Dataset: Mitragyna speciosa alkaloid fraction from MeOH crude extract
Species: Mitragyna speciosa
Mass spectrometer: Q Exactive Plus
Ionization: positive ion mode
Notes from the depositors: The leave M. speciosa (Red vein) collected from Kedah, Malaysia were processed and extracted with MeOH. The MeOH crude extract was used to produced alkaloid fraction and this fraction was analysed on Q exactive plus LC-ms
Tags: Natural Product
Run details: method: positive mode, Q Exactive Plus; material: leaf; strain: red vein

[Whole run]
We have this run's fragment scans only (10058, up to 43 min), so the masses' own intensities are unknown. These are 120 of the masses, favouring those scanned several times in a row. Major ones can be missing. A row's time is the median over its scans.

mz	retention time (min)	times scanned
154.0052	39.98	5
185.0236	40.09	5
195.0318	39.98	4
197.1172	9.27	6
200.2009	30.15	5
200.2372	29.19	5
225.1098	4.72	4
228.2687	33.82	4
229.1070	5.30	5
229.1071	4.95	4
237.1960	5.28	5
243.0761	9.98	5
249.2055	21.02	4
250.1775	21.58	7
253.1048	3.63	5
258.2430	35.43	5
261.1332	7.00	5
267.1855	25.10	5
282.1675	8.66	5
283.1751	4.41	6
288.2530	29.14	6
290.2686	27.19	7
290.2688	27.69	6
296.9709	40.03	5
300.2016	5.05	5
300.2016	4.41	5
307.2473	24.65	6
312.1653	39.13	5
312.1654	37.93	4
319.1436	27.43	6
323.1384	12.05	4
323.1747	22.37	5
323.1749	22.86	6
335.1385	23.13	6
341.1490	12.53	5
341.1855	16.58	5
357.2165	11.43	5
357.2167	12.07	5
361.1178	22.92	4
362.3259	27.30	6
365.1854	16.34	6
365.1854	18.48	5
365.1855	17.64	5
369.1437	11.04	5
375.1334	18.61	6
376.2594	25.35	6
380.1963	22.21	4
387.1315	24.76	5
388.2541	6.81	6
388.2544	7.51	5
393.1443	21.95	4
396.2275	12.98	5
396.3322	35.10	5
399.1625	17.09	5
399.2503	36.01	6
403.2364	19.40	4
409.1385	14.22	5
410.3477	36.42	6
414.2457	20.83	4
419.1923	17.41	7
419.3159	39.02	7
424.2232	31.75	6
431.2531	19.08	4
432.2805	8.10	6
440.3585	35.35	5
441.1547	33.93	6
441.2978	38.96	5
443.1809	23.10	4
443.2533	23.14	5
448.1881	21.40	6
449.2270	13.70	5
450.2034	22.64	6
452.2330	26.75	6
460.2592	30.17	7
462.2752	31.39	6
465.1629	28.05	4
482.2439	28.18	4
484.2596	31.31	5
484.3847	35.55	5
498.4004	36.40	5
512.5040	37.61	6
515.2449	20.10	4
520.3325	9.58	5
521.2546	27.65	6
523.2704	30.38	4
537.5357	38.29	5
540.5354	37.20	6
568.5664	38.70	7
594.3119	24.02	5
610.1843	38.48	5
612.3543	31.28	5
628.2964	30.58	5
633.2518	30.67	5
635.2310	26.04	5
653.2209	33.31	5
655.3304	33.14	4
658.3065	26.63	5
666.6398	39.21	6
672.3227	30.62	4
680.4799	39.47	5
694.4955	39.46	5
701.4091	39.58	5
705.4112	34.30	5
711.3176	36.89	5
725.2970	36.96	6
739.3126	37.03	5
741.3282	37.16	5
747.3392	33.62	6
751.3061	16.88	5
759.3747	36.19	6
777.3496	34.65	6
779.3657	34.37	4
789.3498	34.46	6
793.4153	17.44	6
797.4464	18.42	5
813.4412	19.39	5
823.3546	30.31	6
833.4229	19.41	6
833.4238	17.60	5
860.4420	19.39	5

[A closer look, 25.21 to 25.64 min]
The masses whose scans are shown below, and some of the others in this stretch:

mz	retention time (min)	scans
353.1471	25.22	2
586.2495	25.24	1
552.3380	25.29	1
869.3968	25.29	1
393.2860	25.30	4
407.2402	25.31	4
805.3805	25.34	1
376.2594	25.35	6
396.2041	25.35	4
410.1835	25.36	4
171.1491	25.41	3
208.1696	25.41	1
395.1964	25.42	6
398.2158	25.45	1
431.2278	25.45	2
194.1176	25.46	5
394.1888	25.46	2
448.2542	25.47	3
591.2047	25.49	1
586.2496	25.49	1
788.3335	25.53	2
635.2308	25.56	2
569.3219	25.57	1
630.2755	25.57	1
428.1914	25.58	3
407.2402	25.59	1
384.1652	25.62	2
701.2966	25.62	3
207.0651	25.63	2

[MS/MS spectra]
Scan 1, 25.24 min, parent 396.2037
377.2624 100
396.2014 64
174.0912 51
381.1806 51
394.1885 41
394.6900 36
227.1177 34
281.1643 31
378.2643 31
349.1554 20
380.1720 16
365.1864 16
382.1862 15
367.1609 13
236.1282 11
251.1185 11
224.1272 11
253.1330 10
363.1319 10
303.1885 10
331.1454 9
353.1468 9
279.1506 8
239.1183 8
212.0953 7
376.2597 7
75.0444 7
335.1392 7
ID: Reads as calcium adduct ion (CaC17H35NO5Na+). (p = 0.61)

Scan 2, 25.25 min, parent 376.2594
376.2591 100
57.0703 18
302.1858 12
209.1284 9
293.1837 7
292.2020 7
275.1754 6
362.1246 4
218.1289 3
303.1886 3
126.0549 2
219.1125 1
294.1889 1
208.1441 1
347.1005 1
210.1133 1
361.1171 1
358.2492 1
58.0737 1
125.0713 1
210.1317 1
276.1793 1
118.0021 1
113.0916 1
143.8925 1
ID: [M+H]+ of C21H33N3O3, probably CC(C)(C)C(=O)Nc1cc(NC(=O)C(C)(C)C)cc(NC(=O)C(C)(C)C)c1. (p = 0.74). Likely class: Benzene and substituted derivatives.
Chance of each structure for C21H33N3O3 [M+H]+:
74% CC(C)(C)C(=O)Nc1cc(NC(=O)C(C)(C)C)cc(NC(=O)C(C)(C)C)c1
26% not listed
Annotated peaks:
57.0703 = C4H9+ (*C(C)(C)C)
125.0713 = C6H9N2O+
126.0549 = C6H8NO2+
208.1441 = C11H18N3O+
209.1284 = C11H17N2O2+
210.1133 = C11H16NO3+
218.1289 = C12H16N3O+
219.1125 = C12H15N2O2+
275.1754 = C16H23N2O2+ (*c1cc(NC(=O)C(C)(C)C)cc(NC(=O)C(C)(C)C)c1)
292.2020 = C16H26N3O2+ (*Nc1cc(NC(=O)C(C)(C)C)cc(NC(=O)C(C)(C)C)c1)
302.1858 = C17H24N3O2+ loss of C4H10O
358.2492 = C21H32N3O2+ loss of H2O
376.2591 = C21H34N3O3+ precursor

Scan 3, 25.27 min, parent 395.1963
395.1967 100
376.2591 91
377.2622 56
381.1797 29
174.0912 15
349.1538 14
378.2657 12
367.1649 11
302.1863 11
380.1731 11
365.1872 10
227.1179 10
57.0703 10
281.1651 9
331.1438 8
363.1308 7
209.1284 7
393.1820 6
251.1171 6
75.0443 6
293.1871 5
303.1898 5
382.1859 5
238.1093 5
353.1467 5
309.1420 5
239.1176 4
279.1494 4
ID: Likely formula C23H26N2O4 ([M+H]+, ion C23H27N2O4+).

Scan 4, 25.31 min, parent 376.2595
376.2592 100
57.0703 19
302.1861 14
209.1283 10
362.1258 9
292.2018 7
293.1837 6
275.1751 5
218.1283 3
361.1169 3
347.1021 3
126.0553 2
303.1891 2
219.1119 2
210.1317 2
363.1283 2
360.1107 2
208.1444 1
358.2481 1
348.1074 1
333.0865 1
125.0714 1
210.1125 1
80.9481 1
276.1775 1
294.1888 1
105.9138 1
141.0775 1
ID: [M+H]+ of C21H33N3O3, probably CC(C)(C)C(=O)Nc1cc(NC(=O)C(C)(C)C)cc(NC(=O)C(C)(C)C)c1. (p = 0.72). Likely class: Benzene and substituted derivatives.
Chance of each structure for C21H33N3O3 [M+H]+:
72% CC(C)(C)C(=O)Nc1cc(NC(=O)C(C)(C)C)cc(NC(=O)C(C)(C)C)c1
28% not listed
Annotated peaks:
57.0703 = C4H9+ (*C(C)(C)C)
125.0714 = C6H9N2O+
126.0553 = C6H8NO2+
208.1444 = C11H18N3O+
209.1283 = C11H17N2O2+
210.1125 = C11H16NO3+
218.1283 = C12H16N3O+
219.1119 = C12H15N2O2+
275.1751 = C16H23N2O2+ (*c1cc(NC(=O)C(C)(C)C)cc(NC(=O)C(C)(C)C)c1)
292.2018 = C16H26N3O2+ (*Nc1cc(NC(=O)C(C)(C)C)cc(NC(=O)C(C)(C)C)c1)
302.1861 = C17H24N3O2+ loss of C4H10O
358.2481 = C21H32N3O2+ loss of H2O
376.2592 = C21H34N3O3+ precursor

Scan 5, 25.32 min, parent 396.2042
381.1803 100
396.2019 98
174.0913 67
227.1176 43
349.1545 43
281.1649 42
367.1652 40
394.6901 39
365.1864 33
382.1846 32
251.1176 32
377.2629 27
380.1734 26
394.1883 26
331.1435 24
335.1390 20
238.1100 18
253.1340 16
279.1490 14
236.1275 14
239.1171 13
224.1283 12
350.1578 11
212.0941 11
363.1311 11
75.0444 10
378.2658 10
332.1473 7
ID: Reads as calcium adduct ion (CaC17H35NO5Na+). (p = 0.61)

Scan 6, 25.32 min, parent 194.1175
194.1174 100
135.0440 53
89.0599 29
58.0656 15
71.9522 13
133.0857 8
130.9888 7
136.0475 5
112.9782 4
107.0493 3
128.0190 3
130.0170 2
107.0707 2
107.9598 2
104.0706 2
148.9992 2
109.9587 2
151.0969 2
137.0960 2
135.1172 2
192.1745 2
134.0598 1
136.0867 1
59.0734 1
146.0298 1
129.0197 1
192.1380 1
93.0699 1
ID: Best ion formula, uncertain: C11H16NO2+. The call may need more than this one scan. (p = 0.84).
Chance of each structure:
16% (3-carboxyphenyl)methyl-trimethylazanium, C[N+](C)(C)Cc1cccc(C(=O)O)c1 as [M]+
12% (4-carboxyphenyl)methyl-trimethylazanium, C[N+](C)(C)Cc1ccc(C(=O)O)cc1 as [M]+
8% 1,3-Benzodioxolylbutanamine, CCC(N)Cc1ccc2c(c1)OCO2 as [M+H]+
64% not listed
Annotated peaks:
58.0656 = C3H8N+
104.0706 = C4H10NO2+ loss of C7H6
107.0493 = C7H7O+ loss of C4H9NO
135.0440 = C8H7O2+ loss of C3H9N
194.1174 = C11H16NO2+ precursor

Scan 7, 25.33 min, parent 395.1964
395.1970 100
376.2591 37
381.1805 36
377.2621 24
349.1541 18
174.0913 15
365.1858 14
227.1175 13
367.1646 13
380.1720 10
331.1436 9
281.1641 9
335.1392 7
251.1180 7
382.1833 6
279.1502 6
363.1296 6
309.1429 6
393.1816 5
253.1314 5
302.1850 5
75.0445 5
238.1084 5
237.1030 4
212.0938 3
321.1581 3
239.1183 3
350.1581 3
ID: Likely formula C23H26N2O4 ([M+H]+, ion C23H27N2O4+). (p = 0.86).
Annotated peaks:
75.0445 = C3H7O2+
174.0913 = C11H12NO+
227.1175 = C14H15N2O+
237.1030 = C15H13N2O+
238.1084 = C12H16NO4+
239.1183 = C15H15N2O+
251.1180 = C16H15N2O+
253.1314 = C13H19NO4+•
279.1502 = C18H19N2O+
281.1641 = C18H21N2O+
321.1581 = C20H21N2O2+ loss of C3H6O2
331.1436 = C21H19N2O2+
335.1392 = C20H19N2O3+ loss of C3H8O
349.1541 = C21H21N2O3+ loss of C2H6O
365.1858 = C22H25N2O3+ loss of CH2O
367.1646 = C21H23N2O4+ loss of C2H4
380.1720 = C22H24N2O4+•
381.1805 = C22H25N2O4+ loss of CH2
395.1970 = C23H27N2O4+ precursor

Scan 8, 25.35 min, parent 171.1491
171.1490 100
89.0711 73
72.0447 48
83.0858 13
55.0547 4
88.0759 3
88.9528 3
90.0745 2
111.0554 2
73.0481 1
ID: Likely formula C9H18N2O ([M+H]+, ion C9H19N2O+). (p = 0.90).
Chance of each structure for C9H18N2O [M+H]+:
14% 3-Cyclohexyl-1,1-dimethylurea, CN(C)C(=O)NC1CCCCC1
86% not listed
Annotated peaks:
55.0547 = C4H7+
72.0447 = C3H6NO+ loss of C6H13N
83.0858 = C6H11+ loss of C3H8N2O
89.0711 = C3H9N2O+ loss of C6H10
171.1490 = C9H19N2O+ precursor

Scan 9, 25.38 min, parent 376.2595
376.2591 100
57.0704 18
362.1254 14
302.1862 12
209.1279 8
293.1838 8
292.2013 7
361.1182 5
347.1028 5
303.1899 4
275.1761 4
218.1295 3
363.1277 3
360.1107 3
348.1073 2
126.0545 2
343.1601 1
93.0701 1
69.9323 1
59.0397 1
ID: [M+H]+ of C21H33N3O3, probably CC(C)(C)C(=O)Nc1cc(NC(=O)C(C)(C)C)cc(NC(=O)C(C)(C)C)c1. This scan alone may not settle the call. (p = 0.70).
Chance of each structure for C21H33N3O3 [M+H]+:
70% CC(C)(C)C(=O)Nc1cc(NC(=O)C(C)(C)C)cc(NC(=O)C(C)(C)C)c1
30% not listed
Annotated peaks:
57.0704 = C4H9+ (*C(C)(C)C)
93.0701 = C7H9+
126.0545 = C6H8NO2+
209.1279 = C11H17N2O2+
218.1295 = C12H16N3O+
275.1761 = C16H23N2O2+ (*c1cc(NC(=O)C(C)(C)C)cc(NC(=O)C(C)(C)C)c1)
292.2013 = C16H26N3O2+ (*Nc1cc(NC(=O)C(C)(C)C)cc(NC(=O)C(C)(C)C)c1)
302.1862 = C17H24N3O2+ loss of C4H10O
376.2591 = C21H34N3O3+ precursor

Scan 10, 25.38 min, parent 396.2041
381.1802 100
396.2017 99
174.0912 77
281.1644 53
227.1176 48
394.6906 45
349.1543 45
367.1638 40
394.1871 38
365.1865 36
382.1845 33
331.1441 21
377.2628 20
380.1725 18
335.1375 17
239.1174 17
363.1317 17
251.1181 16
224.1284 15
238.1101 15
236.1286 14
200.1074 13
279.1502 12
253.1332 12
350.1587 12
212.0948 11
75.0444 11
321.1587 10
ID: Reads as calcium adduct ion (CaC17H35NO5Na+). (p = 0.61)

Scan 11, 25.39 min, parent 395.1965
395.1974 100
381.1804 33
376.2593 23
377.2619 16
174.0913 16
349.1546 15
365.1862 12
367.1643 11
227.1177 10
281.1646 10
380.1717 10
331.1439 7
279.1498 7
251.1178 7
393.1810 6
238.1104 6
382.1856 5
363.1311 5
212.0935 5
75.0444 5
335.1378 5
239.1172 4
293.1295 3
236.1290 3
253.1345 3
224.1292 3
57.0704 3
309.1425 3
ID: Likely formula C23H26N2O4 ([M+H]+, ion C23H27N2O4+). (p = 0.85).
Annotated peaks:
57.0704 = C4H9+
75.0444 = C3H7O2+
174.0913 = C11H12NO+
212.0935 = C13H12N2O+•
224.1292 = C12H18NO3+
227.1177 = C14H15N2O+
236.1290 = C13H18NO3+
238.1104 = C15H14N2O+•
239.1172 = C15H15N2O+
251.1178 = C16H15N2O+
253.1345 = C16H17N2O+
279.1498 = C18H19N2O+
281.1646 = C18H21N2O+
293.1295 = C18H17N2O2+
331.1439 = C21H19N2O2+
335.1378 = C20H19N2O3+ loss of C3H8O
349.1546 = C21H21N2O3+ loss of C2H6O
365.1862 = C22H25N2O3+ loss of CH2O
367.1643 = C21H23N2O4+ loss of C2H4
380.1717 = C22H24N2O4+•
381.1804 = C22H25N2O4+ loss of CH2
395.1974 = C23H27N2O4+ precursor

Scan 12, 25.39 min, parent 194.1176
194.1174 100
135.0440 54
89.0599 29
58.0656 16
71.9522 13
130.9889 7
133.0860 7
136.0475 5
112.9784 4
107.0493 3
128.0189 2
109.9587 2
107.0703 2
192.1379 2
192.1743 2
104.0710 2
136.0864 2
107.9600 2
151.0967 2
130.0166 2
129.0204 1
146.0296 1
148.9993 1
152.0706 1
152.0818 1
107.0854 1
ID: Best ion formula, uncertain: C11H16NO2+. The call may need more than this one scan. (p = 0.82).
Chance of each structure:
18% (4-carboxyphenyl)methyl-trimethylazanium, C[N+](C)(C)Cc1ccc(C(=O)O)cc1 as [M]+
13% (3-carboxyphenyl)methyl-trimethylazanium, C[N+](C)(C)Cc1cccc(C(=O)O)c1 as [M]+
4% 1,3-Benzodioxolylbutanamine, CCC(N)Cc1ccc2c(c1)OCO2 as [M+H]+
65% not listed
Annotated peaks:
58.0656 = C3H8N+
107.0493 = C7H7O+ loss of C4H9NO
135.0440 = C8H7O2+ loss of C3H9N
194.1174 = C11H16NO2+ precursor

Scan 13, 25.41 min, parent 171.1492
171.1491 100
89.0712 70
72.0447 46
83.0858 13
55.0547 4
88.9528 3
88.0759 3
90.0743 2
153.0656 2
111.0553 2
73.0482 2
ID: Likely formula C9H18N2O ([M+H]+, ion C9H19N2O+). (p = 0.89).
Chance of each structure for C9H18N2O [M+H]+:
14% 3-Cyclohexyl-1,1-dimethylurea, CN(C)C(=O)NC1CCCCC1
86% not listed
Annotated peaks:
55.0547 = C4H7+
72.0447 = C3H6NO+ loss of C6H13N
83.0858 = C6H11+ loss of C3H8N2O
89.0712 = C3H9N2O+ loss of C6H10
171.1491 = C9H19N2O+ precursor

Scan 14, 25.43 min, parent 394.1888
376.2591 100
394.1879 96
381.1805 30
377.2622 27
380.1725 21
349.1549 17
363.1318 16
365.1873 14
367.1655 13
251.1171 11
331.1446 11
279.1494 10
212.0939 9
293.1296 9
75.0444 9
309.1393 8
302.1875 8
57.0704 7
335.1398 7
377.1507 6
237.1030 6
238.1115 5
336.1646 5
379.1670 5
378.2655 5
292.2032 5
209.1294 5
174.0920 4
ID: Small ions: 75.0444 C3H7O2+, 57.0704 C4H9+.

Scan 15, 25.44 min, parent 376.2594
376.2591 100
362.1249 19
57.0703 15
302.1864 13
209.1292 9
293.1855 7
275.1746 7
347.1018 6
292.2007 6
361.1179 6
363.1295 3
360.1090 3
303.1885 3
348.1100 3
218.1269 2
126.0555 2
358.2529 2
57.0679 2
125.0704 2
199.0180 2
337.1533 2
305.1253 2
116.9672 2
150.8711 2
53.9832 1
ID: Ion formula C21H34N3O3+; adduct and structure open. (p = 0.93). Likely class: Benzene and substituted derivatives. This scan alone may not settle the call.
Annotated peaks:
57.0703 = C4H9+
125.0704 = C6H9N2O+
126.0555 = C6H8NO2+
209.1292 = C11H17N2O2+
275.1746 = C16H23N2O2+
292.2007 = C16H26N3O2+ loss of C5H8O
293.1855 = C16H25N2O3+ loss of C5H9N
302.1864 = C17H24N3O2+ loss of C4H10O
376.2591 = C21H34N3O3+ precursor

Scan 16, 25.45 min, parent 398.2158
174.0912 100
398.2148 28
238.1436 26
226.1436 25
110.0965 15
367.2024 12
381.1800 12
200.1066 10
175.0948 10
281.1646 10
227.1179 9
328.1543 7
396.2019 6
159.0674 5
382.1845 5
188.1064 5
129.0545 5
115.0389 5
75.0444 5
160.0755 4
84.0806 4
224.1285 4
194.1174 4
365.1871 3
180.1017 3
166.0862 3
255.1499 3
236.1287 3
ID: Likely formula C23H28N2O4 ([M+H]+, ion C23H29N2O4+). What was isolated is the M+1 isotope of that ion. (p = 0.85)

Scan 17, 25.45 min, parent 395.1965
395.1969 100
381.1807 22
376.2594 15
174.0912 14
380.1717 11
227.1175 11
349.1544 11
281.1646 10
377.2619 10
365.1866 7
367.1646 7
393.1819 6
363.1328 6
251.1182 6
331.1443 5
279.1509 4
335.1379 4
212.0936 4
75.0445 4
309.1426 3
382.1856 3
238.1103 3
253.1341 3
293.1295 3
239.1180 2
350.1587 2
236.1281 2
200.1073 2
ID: Likely formula C23H26N2O4 ([M+H]+, ion C23H27N2O4+). (p = 0.83).
Annotated peaks:
75.0445 = C3H7O2+
174.0912 = C11H12NO+
200.1073 = C13H14NO+
212.0936 = C13H12N2O+•
227.1175 = C14H15N2O+
236.1281 = C13H18NO3+
238.1103 = C15H14N2O+•
239.1180 = C15H15N2O+
251.1182 = C16H15N2O+
253.1341 = C16H17N2O+
279.1509 = C18H19N2O+
281.1646 = C18H21N2O+
293.1295 = C18H17N2O2+
331.1443 = C21H19N2O2+
335.1379 = C20H19N2O3+ loss of C3H8O
349.1544 = C21H21N2O3+ loss of C2H6O
365.1866 = C22H25N2O3+ loss of CH2O
367.1646 = C21H23N2O4+ loss of C2H4
380.1717 = C22H24N2O4+•
381.1807 = C22H25N2O4+ loss of CH2
395.1969 = C23H27N2O4+ precursor

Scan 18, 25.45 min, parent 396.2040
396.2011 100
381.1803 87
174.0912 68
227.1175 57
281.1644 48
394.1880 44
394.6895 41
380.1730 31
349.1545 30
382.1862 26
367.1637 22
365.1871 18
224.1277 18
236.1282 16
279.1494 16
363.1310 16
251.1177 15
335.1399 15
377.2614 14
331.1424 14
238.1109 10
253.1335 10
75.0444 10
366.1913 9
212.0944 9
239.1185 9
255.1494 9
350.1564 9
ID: Reads as calcium adduct ion (CaC17H35NO5Na+). (p = 0.61)

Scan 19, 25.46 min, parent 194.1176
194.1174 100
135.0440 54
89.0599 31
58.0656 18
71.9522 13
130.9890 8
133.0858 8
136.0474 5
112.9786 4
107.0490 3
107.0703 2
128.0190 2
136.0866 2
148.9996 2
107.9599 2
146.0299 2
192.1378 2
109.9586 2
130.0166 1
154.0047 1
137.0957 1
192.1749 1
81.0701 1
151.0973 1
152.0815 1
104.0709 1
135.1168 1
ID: Best ion formula, uncertain: C11H16NO2+. The call may need more than this one scan. (p = 0.82).
Chance of each structure:
18% (4-carboxyphenyl)methyl-trimethylazanium, C[N+](C)(C)Cc1ccc(C(=O)O)cc1 as [M]+
13% (3-carboxyphenyl)methyl-trimethylazanium, C[N+](C)(C)Cc1cccc(C(=O)O)c1 as [M]+
4% 1,3-Benzodioxolylbutanamine, CCC(N)Cc1ccc2c(c1)OCO2 as [M+H]+
65% not listed
Annotated peaks:
58.0656 = C3H8N+
107.0490 = C7H7O+ loss of C4H9NO
135.0440 = C8H7O2+ loss of C3H9N
194.1174 = C11H16NO2+ precursor

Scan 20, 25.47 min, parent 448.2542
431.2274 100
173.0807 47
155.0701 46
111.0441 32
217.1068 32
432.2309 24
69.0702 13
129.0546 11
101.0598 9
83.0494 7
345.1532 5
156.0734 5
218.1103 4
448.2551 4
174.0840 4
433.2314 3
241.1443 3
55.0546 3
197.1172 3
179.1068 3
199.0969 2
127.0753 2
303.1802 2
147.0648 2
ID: Likely formula C21H34O9 ([M+NH4]+, ion C21H38NO9+). (p = 0.95).
Annotated peaks:
69.0702 = C5H9+
83.0494 = C5H7O+
101.0598 = C5H9O2+
111.0441 = C6H7O2+
129.0546 = C6H9O3+
155.0701 = C8H11O3+
173.0807 = C8H13O4+
217.1068 = C10H17O5+
345.1532 = C16H25O8+
431.2274 = C21H35O9+ loss of NH3
448.2551 = C21H38NO9+ precursor

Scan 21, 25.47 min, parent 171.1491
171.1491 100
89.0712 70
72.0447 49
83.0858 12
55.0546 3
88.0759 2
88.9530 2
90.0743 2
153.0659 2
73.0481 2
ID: Likely formula C9H18N2O ([M+H]+, ion C9H19N2O+). (p = 0.90).
Chance of each structure for C9H18N2O [M+H]+:
14% 3-Cyclohexyl-1,1-dimethylurea, CN(C)C(=O)NC1CCCCC1
86% not listed
Annotated peaks:
55.0546 = C4H7+
72.0447 = C3H6NO+ loss of C6H13N
83.0858 = C6H11+ loss of C3H8N2O
89.0712 = C3H9N2O+ loss of C6H10
171.1491 = C9H19N2O+ precursor

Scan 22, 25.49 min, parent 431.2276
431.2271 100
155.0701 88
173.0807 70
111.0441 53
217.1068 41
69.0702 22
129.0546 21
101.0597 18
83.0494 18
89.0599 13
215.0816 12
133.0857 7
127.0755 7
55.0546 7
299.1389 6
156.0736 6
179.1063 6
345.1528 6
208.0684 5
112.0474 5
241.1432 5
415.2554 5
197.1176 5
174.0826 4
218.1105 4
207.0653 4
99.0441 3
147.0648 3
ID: Comes out with scan 20, and together they fit one molecule, C21H34O9, as [M+NH4]+ there and [M+H]+ here. That would make the ion C21H35O9+.
Annotated peaks:
55.0546 = C4H7+
69.0702 = C5H9+
83.0494 = C5H7O+
89.0599 = C4H9O2+
101.0597 = C5H9O2+
111.0441 = C6H7O2+
127.0755 = C7H11O2+
129.0546 = C6H9O3+
133.0857 = C6H13O3+
155.0701 = C8H11O3+
173.0807 = C8H13O4+
179.1063 = C11H15O2+
197.1176 = C11H17O3+
207.0653 = C11H11O4+
217.1068 = C10H17O5+
241.1432 = C13H21O4+
345.1528 = C16H25O8+ loss of C5H10O
431.2271 = C21H35O9+ precursor

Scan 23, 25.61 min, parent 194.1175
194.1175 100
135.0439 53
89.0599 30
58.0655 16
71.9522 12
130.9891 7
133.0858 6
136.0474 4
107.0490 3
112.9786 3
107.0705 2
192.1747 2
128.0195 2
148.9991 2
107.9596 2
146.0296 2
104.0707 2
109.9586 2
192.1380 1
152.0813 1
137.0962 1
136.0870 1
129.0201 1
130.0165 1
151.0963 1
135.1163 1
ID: Best ion formula, uncertain: C11H16NO2+. The call may need more than this one scan. (p = 0.77).
Annotated peaks:
58.0655 = C3H8N+
107.0490 = C7H7O+ loss of C4H9NO
135.0439 = C8H7O2+ loss of C3H9N
194.1175 = C11H16NO2+ precursor

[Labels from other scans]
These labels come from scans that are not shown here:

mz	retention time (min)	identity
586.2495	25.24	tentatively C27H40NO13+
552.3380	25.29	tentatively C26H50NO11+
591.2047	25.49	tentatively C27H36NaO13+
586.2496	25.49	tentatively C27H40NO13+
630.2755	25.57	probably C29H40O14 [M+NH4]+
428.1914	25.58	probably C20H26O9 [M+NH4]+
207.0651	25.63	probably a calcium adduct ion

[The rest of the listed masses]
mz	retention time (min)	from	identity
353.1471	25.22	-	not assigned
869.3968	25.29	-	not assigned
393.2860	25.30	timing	probably [M+NH4]+ of the molecule that gives 376.2594 (C21H33N3O3), usually a lab contaminant
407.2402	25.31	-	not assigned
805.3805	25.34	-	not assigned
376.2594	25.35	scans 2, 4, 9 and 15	likely CC(C)(C)C(=O)Nc1cc(NC(=O)C(C)(C)C)cc(NC(=O)C(C)(C)C)c1, C21H33N3O3 [M+H]+, usually a lab contaminant
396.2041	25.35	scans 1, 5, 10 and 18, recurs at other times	probably a calcium adduct ion (perhaps background, or a peak's tail)
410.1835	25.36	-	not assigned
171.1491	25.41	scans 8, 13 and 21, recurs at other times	probably C9H18N2O [M+H]+ (perhaps background, or a peak's tail)
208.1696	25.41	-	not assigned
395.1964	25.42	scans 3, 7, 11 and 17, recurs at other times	probably C23H26N2O4 [M+H]+ (perhaps background, or a peak's tail)
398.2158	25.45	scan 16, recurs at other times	perhaps an isotope peak of C23H29N2O4+ (perhaps background, or a peak's tail)
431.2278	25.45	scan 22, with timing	probably [M+H]+ of the molecule that gives 448.2542 (C21H34O9)
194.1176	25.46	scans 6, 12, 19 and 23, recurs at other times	tentatively C11H16NO2+ (perhaps background, or a peak's tail)
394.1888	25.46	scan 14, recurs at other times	not assigned (perhaps background, or a peak's tail)
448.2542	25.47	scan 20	probably C21H34O9 [M+NH4]+
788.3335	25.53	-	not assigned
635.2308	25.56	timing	probably [M+Na]+ of the molecule that gives 630.2755 (C29H40O14)
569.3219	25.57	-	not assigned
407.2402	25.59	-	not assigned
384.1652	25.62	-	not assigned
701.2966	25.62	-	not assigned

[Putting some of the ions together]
- At 25.35 min, 2 masses probably come from one molecule, likely CC(C)(C)C(=O)Nc1cc(NC(=O)C(C)(C)C)cc(NC(=O)C(C)(C)C)c1 (C21H33N3O3), usually a lab contaminant: 376.2594 [M+H]+ and 393.2860 [M+NH4]+.
- At 25.47 min, 2 masses probably come from one molecule, C21H34O9: 448.2542 [M+NH4]+ and 431.2278 [M+H]+.
- At 25.57 min, 2 masses probably come from one molecule, C29H40O14: 630.2755 [M+NH4]+ and 635.2308 [M+Na]+.